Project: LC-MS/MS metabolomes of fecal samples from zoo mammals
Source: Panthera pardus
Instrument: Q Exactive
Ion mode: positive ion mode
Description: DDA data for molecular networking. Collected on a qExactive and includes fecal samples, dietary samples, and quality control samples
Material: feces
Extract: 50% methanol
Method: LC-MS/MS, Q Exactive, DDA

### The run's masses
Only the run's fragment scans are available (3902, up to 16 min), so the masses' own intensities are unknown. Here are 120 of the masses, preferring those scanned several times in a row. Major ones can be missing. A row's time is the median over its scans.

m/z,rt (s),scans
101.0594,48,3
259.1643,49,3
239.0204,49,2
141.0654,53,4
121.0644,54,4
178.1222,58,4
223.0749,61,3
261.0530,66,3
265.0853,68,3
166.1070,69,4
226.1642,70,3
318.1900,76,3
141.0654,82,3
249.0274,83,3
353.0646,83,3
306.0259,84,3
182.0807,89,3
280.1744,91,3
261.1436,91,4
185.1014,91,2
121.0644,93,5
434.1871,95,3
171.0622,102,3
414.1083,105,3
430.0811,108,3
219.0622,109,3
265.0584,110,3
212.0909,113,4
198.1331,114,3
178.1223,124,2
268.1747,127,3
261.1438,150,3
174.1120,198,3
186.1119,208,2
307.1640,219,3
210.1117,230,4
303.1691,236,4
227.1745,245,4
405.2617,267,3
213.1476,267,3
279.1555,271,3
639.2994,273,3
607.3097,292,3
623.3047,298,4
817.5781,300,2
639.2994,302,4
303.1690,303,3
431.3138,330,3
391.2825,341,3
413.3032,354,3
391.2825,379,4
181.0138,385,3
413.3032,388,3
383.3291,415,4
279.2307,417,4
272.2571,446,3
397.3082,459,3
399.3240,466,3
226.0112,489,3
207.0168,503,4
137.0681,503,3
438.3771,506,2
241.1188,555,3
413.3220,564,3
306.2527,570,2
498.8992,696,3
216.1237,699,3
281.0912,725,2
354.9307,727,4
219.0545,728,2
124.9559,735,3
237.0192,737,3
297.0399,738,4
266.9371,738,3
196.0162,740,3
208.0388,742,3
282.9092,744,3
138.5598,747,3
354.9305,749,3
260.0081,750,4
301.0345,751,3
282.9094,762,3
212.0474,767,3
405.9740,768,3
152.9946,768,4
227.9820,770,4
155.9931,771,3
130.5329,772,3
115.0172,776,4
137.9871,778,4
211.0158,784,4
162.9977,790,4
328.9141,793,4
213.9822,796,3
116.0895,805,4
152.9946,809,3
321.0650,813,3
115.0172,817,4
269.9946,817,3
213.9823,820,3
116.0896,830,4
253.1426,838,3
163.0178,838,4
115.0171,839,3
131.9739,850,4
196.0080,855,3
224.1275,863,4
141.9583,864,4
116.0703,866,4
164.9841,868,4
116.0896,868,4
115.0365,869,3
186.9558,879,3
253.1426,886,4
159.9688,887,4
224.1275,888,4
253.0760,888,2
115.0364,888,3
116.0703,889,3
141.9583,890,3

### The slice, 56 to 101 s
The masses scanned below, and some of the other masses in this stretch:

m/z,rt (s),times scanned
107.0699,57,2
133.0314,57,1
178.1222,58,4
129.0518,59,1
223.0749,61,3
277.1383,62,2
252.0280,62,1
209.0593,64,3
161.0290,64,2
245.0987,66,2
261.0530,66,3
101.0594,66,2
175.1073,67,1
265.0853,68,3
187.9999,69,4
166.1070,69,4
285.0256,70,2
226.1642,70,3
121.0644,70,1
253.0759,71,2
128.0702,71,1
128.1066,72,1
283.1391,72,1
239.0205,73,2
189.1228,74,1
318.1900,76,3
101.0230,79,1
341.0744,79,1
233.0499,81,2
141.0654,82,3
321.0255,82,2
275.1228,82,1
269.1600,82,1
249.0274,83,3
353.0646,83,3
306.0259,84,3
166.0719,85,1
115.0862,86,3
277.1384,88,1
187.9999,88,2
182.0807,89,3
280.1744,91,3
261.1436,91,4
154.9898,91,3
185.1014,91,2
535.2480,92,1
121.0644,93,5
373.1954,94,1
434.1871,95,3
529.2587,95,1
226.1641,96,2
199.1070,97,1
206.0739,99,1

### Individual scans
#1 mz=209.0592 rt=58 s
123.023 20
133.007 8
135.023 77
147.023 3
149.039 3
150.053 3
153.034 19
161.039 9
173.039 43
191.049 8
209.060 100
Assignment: Probably not a sample metabolite as such: calcium adduct ion, CaC8H13N2O2+. This scan alone may not settle the call. Estimated probability 0.69.

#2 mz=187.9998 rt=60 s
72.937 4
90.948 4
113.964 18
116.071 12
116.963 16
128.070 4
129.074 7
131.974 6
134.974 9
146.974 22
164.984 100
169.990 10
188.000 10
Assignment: Reads as inorganic or metal-containing ion. Estimated probability 0.80.

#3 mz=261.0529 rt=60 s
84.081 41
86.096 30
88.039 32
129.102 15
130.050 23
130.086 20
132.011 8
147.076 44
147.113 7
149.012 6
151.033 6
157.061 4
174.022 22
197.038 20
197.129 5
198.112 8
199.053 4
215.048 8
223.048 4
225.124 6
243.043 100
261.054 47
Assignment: Ion formula probably C9H13N2O5S+. Estimated probability 0.54.
Peaks: 84.081 C5H10N+; 88.039 C3H6NO2+; 129.102 C6H13N2O+; 130.050 C5H8NO3+; 130.086 C6H12NO2+; 132.011 C4H6NO2S+; 147.076 C5H11N2O3+; 151.033 C7H7N2S+; 157.061 C6H9N2O3+; 174.022 C6H8NO3S+ loss of C3H5NO2; 197.038 C8H9N2O2S+ loss of CH2O2 + H2O; 215.048 C8H11N2O3S+ loss of CH2O2; 243.043 C9H11N2O4S+ loss of H2O; 261.054 C9H13N2O5S+ (precursor)

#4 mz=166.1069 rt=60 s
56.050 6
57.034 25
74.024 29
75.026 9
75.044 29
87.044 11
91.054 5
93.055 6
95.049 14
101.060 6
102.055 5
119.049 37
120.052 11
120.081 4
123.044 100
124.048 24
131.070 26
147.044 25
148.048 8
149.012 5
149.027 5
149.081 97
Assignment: The ion is C6H16NO4+. Estimated probability 0.92.
Peaks: 57.034 C3H5O+; 75.044 C3H7O2+ loss of C3H9NO2; 87.044 C4H7O2+; 93.055 C3H9O3+ loss of C3H7NO; 95.049 C6H7O+; 101.060 C5H9O2+; 131.070 C6H11O3+ loss of H2O + NH3; 149.081 C6H13O4+ loss of NH3

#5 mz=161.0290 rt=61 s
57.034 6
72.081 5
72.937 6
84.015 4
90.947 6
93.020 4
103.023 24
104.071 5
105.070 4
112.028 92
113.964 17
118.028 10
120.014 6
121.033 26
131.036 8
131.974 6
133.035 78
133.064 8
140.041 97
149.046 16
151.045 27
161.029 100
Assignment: Probably not a sample metabolite as such: magnesium adduct ion, MgC5H8NO2Na+. Estimated probability 0.67.

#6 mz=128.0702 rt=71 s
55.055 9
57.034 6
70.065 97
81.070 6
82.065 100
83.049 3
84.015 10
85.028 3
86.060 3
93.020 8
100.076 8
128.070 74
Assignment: The ion is C6H10NO2+. May be an in-source fragment. Estimated probability 1.00.
Peaks: 55.055 C4H7+ loss of C2H3NO2; 57.034 C3H5O+ loss of C3H5NO; 70.065 C4H8N+ loss of C2H2O2; 82.065 C5H8N+ loss of CH2O2; 100.076 C5H10NO+ loss of CO; 128.070 C6H10NO2+ (precursor)

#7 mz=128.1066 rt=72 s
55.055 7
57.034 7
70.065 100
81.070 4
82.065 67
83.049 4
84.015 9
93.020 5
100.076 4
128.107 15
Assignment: The ion is C7H14NO+. Estimated probability 0.97.
Peaks: 55.055 C4H7+ loss of C3H7NO; 57.034 C3H5O+ loss of C4H9N; 70.065 C4H8N+ loss of C3H6O; 81.070 C6H9+ loss of CH5NO; 82.065 C5H8N+ loss of C2H6O; 100.076 C5H10NO+ loss of C2H4; 128.107 C7H14NO+ (precursor)

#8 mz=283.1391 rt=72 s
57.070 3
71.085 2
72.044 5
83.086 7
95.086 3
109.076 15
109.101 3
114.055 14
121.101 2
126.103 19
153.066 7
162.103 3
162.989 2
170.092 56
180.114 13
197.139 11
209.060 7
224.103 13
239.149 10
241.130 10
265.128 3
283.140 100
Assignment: Ion C12H19N4O4+, likely [M+H]+ of C12H18N4O4; structure open. Estimated probability 0.99.
Peaks: 57.070 C4H9+; 71.085 C5H11+; 72.044 C3H6NO+; 83.086 C6H11+; 95.086 C7H11+; 109.076 C6H9N2+; 109.101 C8H13+; 114.055 C5H8NO2+; 121.101 C9H13+; 126.103 C6H12N3+; 153.066 C7H9N2O2+; 162.103 C9H12N3+; 170.092 C7H12N3O2+; 180.114 C9H14N3O+; 197.139 C9H17N4O+ loss of C3H2O3; 224.103 C10H14N3O3+ loss of C2H5NO; 239.149 C11H19N4O2+ loss of CO2; 241.130 C10H17N4O3+ loss of C2H2O; 283.140 C12H19N4O4+ (precursor)
Ranked candidates for C12H18N4O4 [M+H]+: 0.19 CC(=O)NCCC(=O)NC(Cc1cncn1C)C(=O)O (in silico); 0.81 not listed

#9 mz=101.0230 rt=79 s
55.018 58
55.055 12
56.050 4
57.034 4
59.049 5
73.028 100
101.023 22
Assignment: The ion is C4H5O3+. Estimated probability 1.00.
Peaks: 55.018 C3H3O+ loss of CH2O2; 57.034 C3H5O+ loss of CO2; 73.028 C3H5O2+ loss of CO; 101.023 C4H5O3+ (precursor)

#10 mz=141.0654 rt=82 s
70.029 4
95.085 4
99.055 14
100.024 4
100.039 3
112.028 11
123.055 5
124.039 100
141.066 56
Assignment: The ion is C6H9N2O2+. Estimated probability 1.00.
Peaks: 99.055 C4H7N2O+ loss of C2H2O; 123.055 C6H7N2O+ loss of H2O; 124.039 C6H6NO2+ loss of NH3; 141.066 C6H9N2O2+ (precursor)

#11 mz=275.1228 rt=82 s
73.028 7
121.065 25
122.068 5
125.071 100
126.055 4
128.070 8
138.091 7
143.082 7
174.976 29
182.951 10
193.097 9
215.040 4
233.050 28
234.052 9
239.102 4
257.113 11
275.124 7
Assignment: Ion C11H19N2O6+, likely [M+H]+ of C11H18N2O6; structure open. Estimated probability 0.89.
Peaks: 73.028 C3H5O2+; 121.065 C8H9O+; 125.071 C6H9N2O+; 128.070 C6H10NO2+; 138.091 C8H12NO+; 143.082 C6H11N2O2+; 193.097 C10H13N2O2+; 239.102 C11H15N2O4+ loss of 2 H2O; 257.113 C11H17N2O5+ loss of H2O; 275.124 C11H19N2O6+ (precursor)

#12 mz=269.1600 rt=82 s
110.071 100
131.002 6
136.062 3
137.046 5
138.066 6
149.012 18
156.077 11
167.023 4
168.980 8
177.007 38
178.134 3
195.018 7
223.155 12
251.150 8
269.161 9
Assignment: [M+H]+ of C12H20N4O3; a weak lead is Histidinyl-Isoleucine, CCC(C)C(NC(=O)C(N)Cc1c[nH]cn1)C(=O)O or something close to it. Estimated probability 0.54. Class: Carboxylic acids and derivatives.
Peaks: 110.071 C5H8N3+; 137.046 C5H5N4O+; 138.066 C6H8N3O+; 156.077 C6H10N3O2+; 223.155 C11H19N4O+ loss of CH2O2; 251.150 C12H19N4O2+ loss of H2O; 269.161 C12H21N4O3+ (precursor)

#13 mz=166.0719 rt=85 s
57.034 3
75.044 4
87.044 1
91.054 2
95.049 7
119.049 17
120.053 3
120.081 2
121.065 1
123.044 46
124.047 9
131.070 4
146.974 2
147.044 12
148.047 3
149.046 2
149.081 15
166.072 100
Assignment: Ion formula probably C6H8N5O+. This spectrum alone may not be enough to confirm it.

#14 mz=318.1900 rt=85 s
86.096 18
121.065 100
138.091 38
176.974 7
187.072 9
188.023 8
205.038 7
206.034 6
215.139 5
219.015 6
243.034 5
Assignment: Small ions: 138.091 C8H12NO+, 121.065 C8H9O+, 86.096 C5H12N+. Often a marker: 86.096 (leucine or isoleucine immonium); isomers are possible. Tentative formulas, best first: C15H28NO6+, score 0.38.

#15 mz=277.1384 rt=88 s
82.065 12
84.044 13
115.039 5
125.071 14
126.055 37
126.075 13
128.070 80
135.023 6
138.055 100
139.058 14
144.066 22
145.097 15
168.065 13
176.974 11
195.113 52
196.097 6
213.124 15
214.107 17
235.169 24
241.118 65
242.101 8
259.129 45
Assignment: Ion C11H21N2O6+, likely [M+H]+ of C11H20N2O6; structure open. Estimated probability 0.95. Class: Carboxylic acids and derivatives.
Peaks: 82.065 C5H8N+; 84.044 C4H6NO+; 115.039 C5H7O3+; 125.071 C6H9N2O+; 126.055 C6H8NO2+; 128.070 C6H10NO2+; 138.055 C7H8NO2+; 144.066 C6H10NO3+; 145.097 C6H13N2O2+; 168.065 C8H10NO3+; 195.113 C10H15N2O2+; 196.097 C10H14NO3+; 213.124 C10H17N2O3+ loss of CH2O2 + H2O; 214.107 C10H16NO4+ loss of CH5NO2; 241.118 C11H17N2O4+ loss of 2 H2O; 242.101 C11H16NO5+ loss of H2O + NH3; 259.129 C11H19N2O5+ loss of H2O

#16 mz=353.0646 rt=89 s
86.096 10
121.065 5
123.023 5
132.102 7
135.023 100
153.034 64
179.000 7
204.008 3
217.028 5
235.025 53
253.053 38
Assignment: Small ions: 132.102 C6H14NO2+, 86.096 C5H12N+.

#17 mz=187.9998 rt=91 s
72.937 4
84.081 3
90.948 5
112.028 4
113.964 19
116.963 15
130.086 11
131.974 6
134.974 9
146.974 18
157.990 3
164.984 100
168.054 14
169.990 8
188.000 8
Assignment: Reads as inorganic or metal-containing ion. Estimated probability 0.80.

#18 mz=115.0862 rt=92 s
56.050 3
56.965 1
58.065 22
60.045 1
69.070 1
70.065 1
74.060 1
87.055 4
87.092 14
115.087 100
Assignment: Tentatively 1,3-Dimethyl-2-imidazolidinone, CN1CCN(C)C1=O (C5H10N2O, [M+H]+). Estimated probability 0.67.
Peaks: 56.050 C3H6N+ loss of C2H5NO; 58.065 C3H8N+ loss of C2H3NO; 60.045 C2H6NO+ loss of C3H5N; 74.060 C3H8NO+ loss of C2H3N; 87.055 C3H7N2O+ loss of C2H4; 87.092 C4H11N2+ loss of CO; 115.087 C5H11N2O+ (precursor)
Ranked candidates for C5H10N2O [M+H]+: 0.67 1,3-Dimethyl-2-imidazolidinone, CN1CCN(C)C1=O; 0.07 1-methylpiperazin-2-one, CN1CCNCC1=O; 0.26 not listed

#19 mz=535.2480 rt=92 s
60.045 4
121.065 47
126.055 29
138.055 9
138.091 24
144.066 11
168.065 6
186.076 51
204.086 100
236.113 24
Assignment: Tentative formulas, best first: C23H39N2O12+, score 0.90. If C23H39N2O12+: assigned product ions: 236.113 C9H18NO6+, 204.086 C8H14NO5+, 186.076 C8H12NO4+, 168.065 C8H10NO3+, 144.066 C6H10NO3+, 138.091 C8H12NO+, 138.055 C7H8NO2+, 126.055 C6H8NO2+, 121.065 C8H9O+, 60.045 C2H6NO+.

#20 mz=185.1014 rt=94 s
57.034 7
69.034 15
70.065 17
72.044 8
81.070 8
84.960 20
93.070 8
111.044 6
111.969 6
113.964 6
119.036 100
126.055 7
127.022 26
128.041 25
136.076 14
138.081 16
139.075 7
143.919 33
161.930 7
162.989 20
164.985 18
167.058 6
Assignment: Small ions: 126.055 C6H8NO2+, 93.070 C7H9+, 72.044 C3H6NO+, 70.065 C4H8N+, 69.034 C4H5O+, 57.034 C3H5O+. Often a marker: 70.065 (proline immonium); isomers are possible.

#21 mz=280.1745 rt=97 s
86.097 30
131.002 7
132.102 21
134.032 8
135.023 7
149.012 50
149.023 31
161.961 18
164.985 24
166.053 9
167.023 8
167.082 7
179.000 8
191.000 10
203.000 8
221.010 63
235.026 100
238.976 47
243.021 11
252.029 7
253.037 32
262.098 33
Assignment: Small ions: 132.102 C6H14NO2+, 86.097 C5H12N+. Often a marker: 86.097 (leucine or isoleucine immonium); isomers are possible.

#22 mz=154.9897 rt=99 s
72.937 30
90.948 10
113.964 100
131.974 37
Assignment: Reads as inorganic or metal-containing ion. Estimated probability 0.80.

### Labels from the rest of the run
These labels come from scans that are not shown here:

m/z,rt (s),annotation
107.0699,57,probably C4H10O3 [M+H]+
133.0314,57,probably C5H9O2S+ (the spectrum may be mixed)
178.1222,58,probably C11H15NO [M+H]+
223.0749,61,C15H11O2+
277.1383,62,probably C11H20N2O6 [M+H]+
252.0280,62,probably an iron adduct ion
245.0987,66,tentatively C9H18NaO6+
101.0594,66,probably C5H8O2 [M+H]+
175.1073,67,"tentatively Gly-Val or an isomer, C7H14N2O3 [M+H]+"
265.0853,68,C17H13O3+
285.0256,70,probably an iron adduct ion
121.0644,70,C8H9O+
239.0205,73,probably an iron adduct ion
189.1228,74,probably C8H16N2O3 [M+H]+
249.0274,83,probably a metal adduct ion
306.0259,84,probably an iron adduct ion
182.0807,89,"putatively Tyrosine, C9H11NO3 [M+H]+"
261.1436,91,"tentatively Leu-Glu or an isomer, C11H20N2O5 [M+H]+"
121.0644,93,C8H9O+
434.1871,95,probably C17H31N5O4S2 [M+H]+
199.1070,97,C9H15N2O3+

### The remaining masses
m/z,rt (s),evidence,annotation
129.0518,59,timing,probably [M+Na]+ of the molecule that gives 107.0699 (C4H10O3)
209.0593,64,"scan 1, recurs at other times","probably a calcium adduct ion (perhaps background, or a peak's tail)"
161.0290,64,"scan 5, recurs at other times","probably a magnesium adduct ion (perhaps background, or a peak's tail)"
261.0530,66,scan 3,tentatively C9H13N2O5S+
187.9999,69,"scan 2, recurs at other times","probably an inorganic or metal-containing ion (perhaps background, or a peak's tail)"
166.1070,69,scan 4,C6H16NO4+
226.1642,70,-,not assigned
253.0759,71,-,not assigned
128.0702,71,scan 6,C6H10NO2+
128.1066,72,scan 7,C7H14NO+
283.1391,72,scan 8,probably C12H18N4O4 [M+H]+
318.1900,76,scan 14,not assigned
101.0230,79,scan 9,C4H5O3+
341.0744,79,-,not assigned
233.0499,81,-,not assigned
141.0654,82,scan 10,C6H9N2O2+
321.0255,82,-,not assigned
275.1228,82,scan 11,probably C11H18N2O6 [M+H]+
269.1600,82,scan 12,"tentatively Histidinyl-Isoleucine or an isomer, C12H20N4O3 [M+H]+"
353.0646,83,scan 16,not assigned
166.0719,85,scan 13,tentatively C6H8N5O+
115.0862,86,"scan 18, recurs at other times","tentatively 1,3-Dimethyl-2-imidazolidinone, C5H10N2O [M+H]+ (perhaps background, or a peak's tail)"
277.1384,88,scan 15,probably C11H20N2O6 [M+H]+
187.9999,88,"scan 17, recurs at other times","probably an inorganic or metal-containing ion (perhaps background, or a peak's tail)"
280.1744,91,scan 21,not assigned
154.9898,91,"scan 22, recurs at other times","probably an inorganic or metal-containing ion (perhaps background, or a peak's tail)"
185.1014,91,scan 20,not assigned
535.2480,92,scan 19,not assigned
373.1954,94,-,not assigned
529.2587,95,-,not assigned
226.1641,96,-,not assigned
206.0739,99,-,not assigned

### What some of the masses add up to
- At 57 s, 2 masses probably come from one molecule, C4H10O3: 107.0699 [M+H]+ and 129.0518 [M+Na]+.